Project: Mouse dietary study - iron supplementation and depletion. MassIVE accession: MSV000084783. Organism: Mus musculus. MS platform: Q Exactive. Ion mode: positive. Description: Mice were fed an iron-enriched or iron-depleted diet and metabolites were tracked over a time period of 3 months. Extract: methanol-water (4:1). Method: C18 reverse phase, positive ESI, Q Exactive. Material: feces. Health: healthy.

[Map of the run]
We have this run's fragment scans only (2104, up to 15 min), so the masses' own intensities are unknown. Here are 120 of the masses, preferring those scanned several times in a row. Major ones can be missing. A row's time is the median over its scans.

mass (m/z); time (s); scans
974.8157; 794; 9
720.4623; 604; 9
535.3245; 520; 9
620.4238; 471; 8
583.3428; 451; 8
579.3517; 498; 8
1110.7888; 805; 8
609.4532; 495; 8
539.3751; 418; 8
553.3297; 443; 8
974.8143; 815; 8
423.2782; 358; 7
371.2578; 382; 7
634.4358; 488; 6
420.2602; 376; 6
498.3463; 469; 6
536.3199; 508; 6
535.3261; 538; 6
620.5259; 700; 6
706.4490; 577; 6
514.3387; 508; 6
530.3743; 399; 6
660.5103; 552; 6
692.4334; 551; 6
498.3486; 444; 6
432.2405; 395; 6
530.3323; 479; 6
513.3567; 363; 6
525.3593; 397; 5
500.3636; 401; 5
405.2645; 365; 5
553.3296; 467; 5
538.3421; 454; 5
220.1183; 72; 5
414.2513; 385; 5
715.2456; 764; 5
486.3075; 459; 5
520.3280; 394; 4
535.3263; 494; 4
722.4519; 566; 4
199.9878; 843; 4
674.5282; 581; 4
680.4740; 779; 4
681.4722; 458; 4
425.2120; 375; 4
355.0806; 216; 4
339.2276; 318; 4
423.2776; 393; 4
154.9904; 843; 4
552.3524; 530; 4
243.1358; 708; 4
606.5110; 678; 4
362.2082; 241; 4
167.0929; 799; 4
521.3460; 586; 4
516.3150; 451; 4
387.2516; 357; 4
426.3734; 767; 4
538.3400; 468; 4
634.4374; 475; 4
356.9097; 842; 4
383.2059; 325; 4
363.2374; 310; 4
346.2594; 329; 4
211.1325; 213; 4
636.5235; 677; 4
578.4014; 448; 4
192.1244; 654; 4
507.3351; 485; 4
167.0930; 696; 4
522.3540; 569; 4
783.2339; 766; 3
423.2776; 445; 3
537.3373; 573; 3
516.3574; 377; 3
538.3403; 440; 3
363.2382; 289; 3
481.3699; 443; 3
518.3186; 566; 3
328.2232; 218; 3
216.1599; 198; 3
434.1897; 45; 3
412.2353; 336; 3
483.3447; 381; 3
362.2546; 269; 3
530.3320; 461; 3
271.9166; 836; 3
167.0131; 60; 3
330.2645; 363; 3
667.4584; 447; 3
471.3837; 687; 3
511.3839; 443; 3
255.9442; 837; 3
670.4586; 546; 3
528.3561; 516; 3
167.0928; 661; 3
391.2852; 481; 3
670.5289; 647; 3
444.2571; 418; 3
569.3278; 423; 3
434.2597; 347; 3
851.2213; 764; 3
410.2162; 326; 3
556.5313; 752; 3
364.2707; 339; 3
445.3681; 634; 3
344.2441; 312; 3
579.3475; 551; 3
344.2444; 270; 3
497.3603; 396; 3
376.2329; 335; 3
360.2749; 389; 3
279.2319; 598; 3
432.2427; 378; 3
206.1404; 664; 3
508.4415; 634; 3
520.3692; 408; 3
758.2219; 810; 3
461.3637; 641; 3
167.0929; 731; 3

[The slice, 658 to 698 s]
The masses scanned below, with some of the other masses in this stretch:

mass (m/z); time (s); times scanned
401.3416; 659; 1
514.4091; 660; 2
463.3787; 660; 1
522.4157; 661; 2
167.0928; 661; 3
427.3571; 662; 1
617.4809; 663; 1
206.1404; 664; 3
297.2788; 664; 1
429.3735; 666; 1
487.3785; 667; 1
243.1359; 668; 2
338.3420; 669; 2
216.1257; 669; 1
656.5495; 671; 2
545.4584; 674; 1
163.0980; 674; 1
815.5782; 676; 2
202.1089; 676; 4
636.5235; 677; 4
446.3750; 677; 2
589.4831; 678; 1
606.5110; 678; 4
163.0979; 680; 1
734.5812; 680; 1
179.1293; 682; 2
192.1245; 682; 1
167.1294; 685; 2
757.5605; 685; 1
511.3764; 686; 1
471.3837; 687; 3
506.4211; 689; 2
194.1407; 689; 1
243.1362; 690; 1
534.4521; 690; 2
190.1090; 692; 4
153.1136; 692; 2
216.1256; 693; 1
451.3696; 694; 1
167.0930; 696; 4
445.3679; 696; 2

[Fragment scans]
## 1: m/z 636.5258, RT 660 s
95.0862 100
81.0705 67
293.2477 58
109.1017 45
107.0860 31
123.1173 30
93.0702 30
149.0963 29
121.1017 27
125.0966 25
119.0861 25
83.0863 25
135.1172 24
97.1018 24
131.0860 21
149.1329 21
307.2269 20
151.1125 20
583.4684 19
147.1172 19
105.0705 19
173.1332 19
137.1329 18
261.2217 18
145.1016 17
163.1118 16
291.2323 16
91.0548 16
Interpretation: Fragments with one fitting formula: 173.1332 C13H17+, 151.1125 C10H15O+, 149.1329 C11H17+, 147.1172 C11H15+, 145.1016 C11H13+, 137.1329 C10H17+, 135.1172 C10H15+, 131.0860 C10H11+, 125.0966 C8H13O+, 123.1173 C9H15+, 121.1017 C9H13+, 119.0861 C9H11+, 109.1017 C8H13+, 107.0860 C8H11+, 105.0705 C8H9+, 97.1018 C7H13+, 95.0862 C7H11+, 93.0702 C7H9+, 91.0548 C7H7+, 83.0863 C6H11+, 81.0705 C6H9+. Possible markers: 91.0548 (benzyl or tropylium). No formula scored well. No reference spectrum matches.

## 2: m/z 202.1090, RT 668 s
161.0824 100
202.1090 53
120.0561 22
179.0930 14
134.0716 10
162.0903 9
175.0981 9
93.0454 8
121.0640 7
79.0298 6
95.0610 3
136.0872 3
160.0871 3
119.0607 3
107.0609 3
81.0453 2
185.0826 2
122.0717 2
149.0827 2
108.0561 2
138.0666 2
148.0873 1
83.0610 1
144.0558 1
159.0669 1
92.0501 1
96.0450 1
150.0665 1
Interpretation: The ion is C10H12N5+. (p = 0.99).
Fragment ions:
- 79.0298: C4H3N2+
- 93.0454: C5H5N2+
- 120.0561: C6H6N3+ loss of C4H6N2
- 134.0716: C7H8N3+ loss of C3H4N2
- 161.0824: C8H9N4+ loss of C2H3N
- 175.0981: C9H11N4+ loss of HCN
- 202.1090: precursor

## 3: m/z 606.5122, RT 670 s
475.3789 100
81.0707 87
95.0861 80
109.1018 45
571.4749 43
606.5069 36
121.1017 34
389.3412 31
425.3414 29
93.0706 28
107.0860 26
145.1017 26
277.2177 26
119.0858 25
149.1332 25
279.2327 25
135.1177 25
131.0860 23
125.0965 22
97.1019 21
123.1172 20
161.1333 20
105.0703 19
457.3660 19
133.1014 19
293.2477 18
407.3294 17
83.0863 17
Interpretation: Tentative composition C37H68NO5+. (p = 0.71).
Fragment ions:
- 81.0707: C6H9+
- 83.0863: C6H11+
- 93.0706: C7H9+
- 95.0861: C7H11+
- 97.1019: C7H13+
- 105.0703: C8H9+
- 107.0860: C8H11+
- 109.1018: C8H13+
- 119.0858: C9H11+
- 121.1017: C9H13+
- 123.1172: C9H15+
- 125.0965: C8H13O+
- 131.0860: C10H11+
- 133.1014: C10H13+
- 135.1177: C10H15+
- 145.1017: C11H13+
- 149.1332: C11H17+
- 161.1333: C12H17+
- 277.2177: C18H29O2+
- 279.2327: C18H31O2+
- 293.2477: C19H33O2+
- 389.3412: C26H45O2+
- 475.3789: C30H51O4+
- 571.4749: C37H63O4+ loss of H2O + NH3
- 606.5069: precursor

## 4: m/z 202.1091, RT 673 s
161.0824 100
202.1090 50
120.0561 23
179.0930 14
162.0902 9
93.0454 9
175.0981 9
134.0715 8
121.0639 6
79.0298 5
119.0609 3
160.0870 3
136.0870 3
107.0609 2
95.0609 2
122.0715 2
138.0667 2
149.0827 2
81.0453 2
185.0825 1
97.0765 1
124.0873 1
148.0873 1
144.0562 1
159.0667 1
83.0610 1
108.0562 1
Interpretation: The ion is C10H12N5+. (p = 0.99).
Fragment ions:
- 79.0298: C4H3N2+
- 93.0454: C5H5N2+
- 120.0561: C6H6N3+ loss of C4H6N2
- 134.0715: C7H8N3+ loss of C3H4N2
- 161.0824: C8H9N4+ loss of C2H3N
- 175.0981: C9H11N4+ loss of HCN
- 202.1090: precursor

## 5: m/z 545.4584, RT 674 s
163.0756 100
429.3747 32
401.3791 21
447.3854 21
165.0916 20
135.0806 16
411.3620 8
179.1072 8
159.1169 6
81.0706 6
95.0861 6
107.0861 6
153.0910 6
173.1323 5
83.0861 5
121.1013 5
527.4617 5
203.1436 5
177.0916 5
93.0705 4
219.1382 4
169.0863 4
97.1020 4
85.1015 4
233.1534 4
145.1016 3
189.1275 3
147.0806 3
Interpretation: Formula candidates: C35H61O4+, score 0.77. If C35H61O4+: assigned ions: 447.3854 C29H51O3+, 429.3747 C29H49O2+, 411.3620 C29H47O+, 401.3791 C28H49O+, 219.1382 C14H19O2+, 203.1436 C14H19O+, 179.1072 C11H15O2+, 177.0916 C11H13O2+, 173.1323 C13H17+, 169.0863 C9H13O3+, 165.0916 C10H13O2+, 163.0756 C10H11O2+, 159.1169 C12H15+, 153.0910 C9H13O2+, 135.0806 C9H11O+, 121.1013 C9H13+, 107.0861 C8H11+, 95.0861 C7H11+, 93.0705 C7H9+, 83.0861 C6H11+, 81.0706 C6H9+. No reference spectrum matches.

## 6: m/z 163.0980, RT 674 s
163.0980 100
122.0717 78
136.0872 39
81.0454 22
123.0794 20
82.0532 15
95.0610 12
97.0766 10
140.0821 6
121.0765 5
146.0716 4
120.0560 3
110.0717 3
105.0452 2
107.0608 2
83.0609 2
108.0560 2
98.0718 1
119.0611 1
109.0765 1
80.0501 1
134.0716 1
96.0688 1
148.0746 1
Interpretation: The ion is C8H11N4+. (p = 1.00).
Fragment ions:
- 81.0454: C4H5N2+ loss of C4H6N2
- 95.0610: C5H7N2+ loss of C3H4N2
- 97.0766: C5H9N2+ loss of C3H2N2
- 121.0765: C7H9N2+ loss of CH2N2
- 122.0717: C6H8N3+ loss of C2H3N
- 123.0794: C6H9N3+•
- 136.0872: C7H10N3+ loss of HCN
- 146.0716: C8H8N3+ loss of NH3
- 163.0980: precursor

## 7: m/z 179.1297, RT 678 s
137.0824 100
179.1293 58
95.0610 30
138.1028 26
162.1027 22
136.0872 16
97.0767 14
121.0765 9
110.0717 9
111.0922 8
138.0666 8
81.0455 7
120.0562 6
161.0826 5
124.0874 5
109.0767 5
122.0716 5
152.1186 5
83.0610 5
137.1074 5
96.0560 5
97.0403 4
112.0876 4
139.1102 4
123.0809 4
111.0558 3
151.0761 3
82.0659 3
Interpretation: The ion is C9H15N4+. (p = 0.99).
Fragment ions:
- 81.0455: C4H5N2+ loss of C5H10N2
- 83.0610: C4H7N2+ loss of C5H8N2
- 95.0610: C5H7N2+ loss of C4H8N2
- 96.0560: C4H6N3+ loss of C5H9N
- 97.0767: C5H9N2+ loss of C4H6N2
- 109.0767: C6H9N2+ loss of C3H6N2
- 110.0717: C5H8N3+ loss of C4H7N
- 111.0922: C6H11N2+ loss of C3H4N2
- 112.0876: C5H10N3+ loss of C4H5N
- 120.0562: C6H6N3+ loss of C3H9N
- 121.0765: C7H9N2+ loss of C2H6N2
- 122.0716: C6H8N3+ loss of C3H7N
- 124.0874: C6H10N3+ loss of C3H5N
- 136.0872: C7H10N3+ loss of C2H5N
- 137.0824: C6H9N4+ loss of C3H6
- 137.1074: C8H13N2+ loss of CH2N2
- 138.1028: C7H12N3+ loss of C2H3N
- 152.1186: C8H14N3+ loss of HCN
- 162.1027: C9H12N3+ loss of NH3
- 179.1293: precursor

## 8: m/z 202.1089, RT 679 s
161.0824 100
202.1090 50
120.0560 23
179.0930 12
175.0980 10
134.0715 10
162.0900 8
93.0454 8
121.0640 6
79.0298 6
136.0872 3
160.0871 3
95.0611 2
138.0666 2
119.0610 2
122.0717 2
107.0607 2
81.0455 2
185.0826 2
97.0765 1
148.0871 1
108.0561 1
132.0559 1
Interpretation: The ion is C10H12N5+. (p = 0.99).
Fragment ions:
- 79.0298: C4H3N2+
- 93.0454: C5H5N2+
- 120.0560: C6H6N3+ loss of C4H6N2
- 134.0715: C7H8N3+ loss of C3H4N2
- 161.0824: C8H9N4+ loss of C2H3N
- 175.0980: C9H11N4+ loss of HCN
- 202.1090: precursor

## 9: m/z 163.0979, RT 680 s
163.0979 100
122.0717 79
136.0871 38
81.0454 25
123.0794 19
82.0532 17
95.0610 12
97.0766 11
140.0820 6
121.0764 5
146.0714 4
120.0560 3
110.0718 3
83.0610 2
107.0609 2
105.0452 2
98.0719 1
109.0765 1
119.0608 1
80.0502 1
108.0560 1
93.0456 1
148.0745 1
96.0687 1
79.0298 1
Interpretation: The ion is C8H11N4+. (p = 1.00).
Fragment ions:
- 81.0454: C4H5N2+ loss of C4H6N2
- 95.0610: C5H7N2+ loss of C3H4N2
- 97.0766: C5H9N2+ loss of C3H2N2
- 121.0764: C7H9N2+ loss of CH2N2
- 122.0717: C6H8N3+ loss of C2H3N
- 123.0794: C6H9N3+•
- 136.0871: C7H10N3+ loss of HCN
- 146.0714: C8H8N3+ loss of NH3
- 163.0979: precursor

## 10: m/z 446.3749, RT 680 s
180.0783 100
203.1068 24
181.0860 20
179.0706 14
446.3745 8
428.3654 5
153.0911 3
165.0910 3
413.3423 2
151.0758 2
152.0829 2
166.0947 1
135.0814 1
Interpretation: Ion C27H48N3O2+; neutral C27H47N3O2, RDBE 6; structure open.
Fragment ions:
- 179.0706: C8H9N3O2+•
- 180.0783: C8H10N3O2+
- 181.0860: C8H11N3O2+•
- 203.1068: C13H15O2+
- 428.3654: C27H46N3O+ loss of H2O
- 446.3745: precursor

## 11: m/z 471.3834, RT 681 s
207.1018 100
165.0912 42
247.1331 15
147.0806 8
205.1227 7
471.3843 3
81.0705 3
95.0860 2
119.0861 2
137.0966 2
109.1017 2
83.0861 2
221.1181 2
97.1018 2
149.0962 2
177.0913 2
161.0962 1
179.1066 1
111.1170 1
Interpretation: The ion is C31H51O3+. (p = 1.00). Class: Prenol lipids.
Fragment ions:
- 147.0806: C10H11O+
- 165.0912: C10H13O2+
- 205.1227: C13H17O2+
- 207.1018: C12H15O3+
- 247.1331: C15H19O3+
- 471.3843: precursor

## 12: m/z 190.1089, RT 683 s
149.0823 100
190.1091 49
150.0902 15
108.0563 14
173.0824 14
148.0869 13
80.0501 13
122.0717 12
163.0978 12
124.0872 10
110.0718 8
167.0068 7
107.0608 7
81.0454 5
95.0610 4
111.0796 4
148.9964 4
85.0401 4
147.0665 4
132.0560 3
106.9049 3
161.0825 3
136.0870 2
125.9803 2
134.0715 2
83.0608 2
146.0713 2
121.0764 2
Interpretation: The ion is C9H12N5+. (p = 0.99).
Fragment ions:
- 80.0501: C5H6N+
- 81.0454: C4H5N2+
- 95.0610: C5H7N2+ loss of C4H5N3
- 107.0608: C6H7N2+ loss of C3H5N3
- 108.0563: C5H6N3+ loss of C4H6N2
- 110.0718: C5H8N3+ loss of C4H4N2
- 122.0717: C6H8N3+ loss of C3H4N2
- 124.0872: C6H10N3+ loss of C3H2N2
- 148.0869: C8H10N3+ loss of CH2N2
- 149.0823: C7H9N4+ loss of C2H3N
- 150.0902: C7H10N4+•
- 163.0978: C8H11N4+ loss of HCN
- 173.0824: C9H9N4+ loss of NH3
- 190.1091: precursor

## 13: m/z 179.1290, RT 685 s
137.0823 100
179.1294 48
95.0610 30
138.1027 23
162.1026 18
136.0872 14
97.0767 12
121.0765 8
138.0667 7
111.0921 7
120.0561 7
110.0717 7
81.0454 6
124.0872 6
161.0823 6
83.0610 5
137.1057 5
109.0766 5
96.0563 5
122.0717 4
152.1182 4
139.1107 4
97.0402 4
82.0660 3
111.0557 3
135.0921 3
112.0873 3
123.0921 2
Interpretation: The ion is C9H15N4+. (p = 0.99).
Fragment ions:
- 81.0454: C4H5N2+ loss of C5H10N2
- 83.0610: C4H7N2+ loss of C5H8N2
- 95.0610: C5H7N2+ loss of C4H8N2
- 96.0563: C4H6N3+ loss of C5H9N
- 97.0767: C5H9N2+ loss of C4H6N2
- 109.0766: C6H9N2+ loss of C3H6N2
- 110.0717: C5H8N3+ loss of C4H7N
- 111.0921: C6H11N2+ loss of C3H4N2
- 120.0561: C6H6N3+ loss of C3H9N
- 121.0765: C7H9N2+ loss of C2H6N2
- 122.0717: C6H8N3+ loss of C3H7N
- 124.0872: C6H10N3+ loss of C3H5N
- 136.0872: C7H10N3+ loss of C2H5N
- 137.0823: C6H9N4+ loss of C3H6
- 138.1027: C7H12N3+ loss of C2H3N
- 152.1182: C8H14N3+ loss of HCN
- 162.1026: C9H12N3+ loss of NH3
- 179.1294: precursor

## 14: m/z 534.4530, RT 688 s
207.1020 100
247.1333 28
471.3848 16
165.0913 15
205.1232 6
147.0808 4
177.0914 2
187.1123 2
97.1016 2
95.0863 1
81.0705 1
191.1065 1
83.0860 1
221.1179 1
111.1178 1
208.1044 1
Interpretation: The ion is C33H60NO4+. (p = 0.99).
Fragment ions:
- 165.0913: C10H13O2+
- 205.1232: C13H17O2+
- 207.1020: C12H15O3+
- 247.1333: C15H19O3+
- 471.3848: C31H51O3+

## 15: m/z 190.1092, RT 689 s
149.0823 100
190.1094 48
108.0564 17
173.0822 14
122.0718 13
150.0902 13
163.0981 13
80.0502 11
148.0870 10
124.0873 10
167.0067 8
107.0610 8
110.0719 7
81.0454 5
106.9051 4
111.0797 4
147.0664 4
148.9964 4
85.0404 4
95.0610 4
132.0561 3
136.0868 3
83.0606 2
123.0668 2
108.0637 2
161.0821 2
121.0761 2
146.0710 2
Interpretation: The ion is C9H12N5+. (p = 0.99).
Fragment ions:
- 80.0502: C5H6N+
- 81.0454: C4H5N2+
- 107.0610: C6H7N2+ loss of C3H5N3
- 108.0564: C5H6N3+ loss of C4H6N2
- 110.0719: C5H8N3+ loss of C4H4N2
- 122.0718: C6H8N3+ loss of C3H4N2
- 124.0873: C6H10N3+ loss of C3H2N2
- 148.0870: C8H10N3+ loss of CH2N2
- 149.0823: C7H9N4+ loss of C2H3N
- 150.0902: C7H10N4+•
- 163.0981: C8H11N4+ loss of HCN
- 173.0822: C9H9N4+ loss of NH3
- 190.1094: precursor

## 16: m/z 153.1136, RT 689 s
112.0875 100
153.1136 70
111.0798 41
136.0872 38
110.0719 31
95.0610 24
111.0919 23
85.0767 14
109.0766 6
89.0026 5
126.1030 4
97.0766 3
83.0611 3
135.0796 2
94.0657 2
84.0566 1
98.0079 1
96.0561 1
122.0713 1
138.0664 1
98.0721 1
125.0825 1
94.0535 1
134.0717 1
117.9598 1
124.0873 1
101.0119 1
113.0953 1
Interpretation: The ion is C7H13N4+. (p = 1.00).
Fragment ions:
- 85.0767: C4H9N2+ loss of C3H4N2
- 95.0610: C5H7N2+ loss of C2H6N2
- 109.0766: C6H9N2+ loss of CH4N2
- 110.0719: C5H8N3+ loss of C2H5N
- 111.0919: C6H11N2+ loss of CH2N2
- 112.0875: C5H10N3+ loss of C2H3N
- 136.0872: C7H10N3+ loss of NH3
- 153.1136: precursor

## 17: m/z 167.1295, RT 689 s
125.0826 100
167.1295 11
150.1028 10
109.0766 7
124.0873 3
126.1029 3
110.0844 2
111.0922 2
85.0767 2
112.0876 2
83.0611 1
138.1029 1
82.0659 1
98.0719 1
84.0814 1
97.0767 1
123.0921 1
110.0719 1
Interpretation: C8H15N4+; most likely C8H14N4 as [M+H]+. No structure assigned. (p = 0.89).
Fragment ions:
- 109.0766: C6H9N2+ loss of C2H6N2
- 125.0826: C5H9N4+ loss of C3H6
- 150.1028: C8H12N3+ loss of NH3
- 167.1295: precursor

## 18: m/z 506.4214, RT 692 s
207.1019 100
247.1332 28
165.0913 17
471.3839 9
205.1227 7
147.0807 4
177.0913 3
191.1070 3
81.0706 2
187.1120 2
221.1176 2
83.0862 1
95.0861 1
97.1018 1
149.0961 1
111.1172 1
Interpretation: The ion is C31H56NO4+. (p = 1.00). Class: Prenol lipids.
Fragment ions:
- 147.0807: C10H11O+
- 165.0913: C10H13O2+
- 205.1227: C13H17O2+
- 207.1019: C12H15O3+
- 247.1332: C15H19O3+
- 471.3839: C31H51O3+ loss of H2O + NH3

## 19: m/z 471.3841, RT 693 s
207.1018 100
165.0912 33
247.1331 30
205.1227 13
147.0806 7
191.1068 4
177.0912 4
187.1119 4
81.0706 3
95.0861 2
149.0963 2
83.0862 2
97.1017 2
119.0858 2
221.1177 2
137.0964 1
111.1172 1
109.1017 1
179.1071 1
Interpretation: The ion is C31H51O3+. (p = 1.00).
Fragment ions:
- 147.0806: C10H11O+
- 165.0912: C10H13O2+
- 177.0912: C11H13O2+
- 191.1068: C12H15O2+
- 205.1227: C13H17O2+
- 207.1018: C12H15O3+
- 247.1331: C15H19O3+

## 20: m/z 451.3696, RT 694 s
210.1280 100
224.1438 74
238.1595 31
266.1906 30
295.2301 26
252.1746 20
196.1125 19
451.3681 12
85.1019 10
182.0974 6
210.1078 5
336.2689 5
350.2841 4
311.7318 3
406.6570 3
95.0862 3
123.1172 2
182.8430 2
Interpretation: Formula candidates: C30H47N2O+, score 0.85. Top candidate: [M+H]+ of C30H46N2O. If C30H47N2O+: fragments: 350.2841 C25H36N+, 336.2689 C24H34N+, 266.1906 C19H24N+, 252.1746 C18H22N+, 238.1595 C17H20N+, 224.1438 C16H18N+, 210.1280 C15H16N+, 196.1125 C14H14N+, 182.0974 C13H12N+, 85.1019 C6H13+. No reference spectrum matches.

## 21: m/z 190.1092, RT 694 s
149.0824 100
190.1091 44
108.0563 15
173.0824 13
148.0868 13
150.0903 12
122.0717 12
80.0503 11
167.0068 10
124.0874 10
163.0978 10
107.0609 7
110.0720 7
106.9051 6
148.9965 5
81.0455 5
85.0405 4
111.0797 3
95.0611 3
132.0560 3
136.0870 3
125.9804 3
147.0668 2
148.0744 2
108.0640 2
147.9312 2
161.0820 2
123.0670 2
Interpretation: The ion is C9H12N5+. (p = 0.99).
Fragment ions:
- 80.0503: C5H6N+
- 81.0455: C4H5N2+
- 107.0609: C6H7N2+ loss of C3H5N3
- 108.0563: C5H6N3+ loss of C4H6N2
- 110.0720: C5H8N3+ loss of C4H4N2
- 122.0717: C6H8N3+ loss of C3H4N2
- 124.0874: C6H10N3+ loss of C3H2N2
- 148.0868: C8H10N3+ loss of CH2N2
- 149.0824: C7H9N4+ loss of C2H3N
- 150.0903: C7H10N4+•
- 163.0978: C8H11N4+ loss of HCN
- 173.0824: C9H9N4+ loss of NH3
- 190.1091: precursor

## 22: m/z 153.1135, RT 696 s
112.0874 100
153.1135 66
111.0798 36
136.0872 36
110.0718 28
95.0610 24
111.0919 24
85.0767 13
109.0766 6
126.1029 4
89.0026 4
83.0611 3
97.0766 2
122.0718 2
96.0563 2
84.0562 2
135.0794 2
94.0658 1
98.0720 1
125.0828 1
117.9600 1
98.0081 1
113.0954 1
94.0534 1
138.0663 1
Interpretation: The ion is C7H13N4+. (p = 1.00).
Fragment ions:
- 85.0767: C4H9N2+ loss of C3H4N2
- 95.0610: C5H7N2+ loss of C2H6N2
- 109.0766: C6H9N2+ loss of CH4N2
- 110.0718: C5H8N3+ loss of C2H5N
- 111.0919: C6H11N2+ loss of CH2N2
- 112.0874: C5H10N3+ loss of C2H3N
- 126.1029: C6H12N3+ loss of HCN
- 136.0872: C7H10N3+ loss of NH3
- 153.1135: precursor

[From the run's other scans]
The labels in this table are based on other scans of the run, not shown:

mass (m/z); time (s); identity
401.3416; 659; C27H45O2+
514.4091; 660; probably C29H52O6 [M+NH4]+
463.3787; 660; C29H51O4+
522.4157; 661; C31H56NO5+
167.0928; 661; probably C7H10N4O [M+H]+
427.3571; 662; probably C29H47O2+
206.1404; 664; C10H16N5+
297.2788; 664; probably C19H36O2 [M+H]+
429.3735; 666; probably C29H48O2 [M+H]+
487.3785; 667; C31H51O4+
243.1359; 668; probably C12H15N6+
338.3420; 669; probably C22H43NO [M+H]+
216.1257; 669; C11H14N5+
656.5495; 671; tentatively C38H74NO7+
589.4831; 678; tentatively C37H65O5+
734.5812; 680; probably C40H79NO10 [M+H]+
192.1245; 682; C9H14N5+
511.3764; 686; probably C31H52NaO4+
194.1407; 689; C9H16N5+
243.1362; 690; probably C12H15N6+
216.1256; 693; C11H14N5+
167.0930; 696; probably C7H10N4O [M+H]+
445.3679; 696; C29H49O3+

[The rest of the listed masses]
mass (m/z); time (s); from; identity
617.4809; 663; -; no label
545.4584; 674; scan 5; no label
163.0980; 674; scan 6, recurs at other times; C8H11N4+ (perhaps background, or a peak's tail)
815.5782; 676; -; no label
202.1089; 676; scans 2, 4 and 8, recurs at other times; C10H12N5+ (perhaps background, or a peak's tail)
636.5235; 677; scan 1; no label
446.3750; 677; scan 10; C27H48N3O2+
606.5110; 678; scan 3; tentatively C37H68NO5+
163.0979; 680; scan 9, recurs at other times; C8H11N4+ (perhaps background, or a peak's tail)
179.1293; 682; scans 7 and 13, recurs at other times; C9H15N4+ (perhaps background, or a peak's tail)
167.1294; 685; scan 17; probably C8H14N4 [M+H]+
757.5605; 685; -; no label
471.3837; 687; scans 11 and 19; C31H51O3+
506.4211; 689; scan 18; C31H56NO4+
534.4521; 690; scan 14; C33H60NO4+
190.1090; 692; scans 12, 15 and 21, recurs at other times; C9H12N5+ (perhaps background, or a peak's tail)
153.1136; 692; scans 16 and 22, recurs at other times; C7H13N4+ (perhaps background, or a peak's tail)
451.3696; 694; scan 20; no label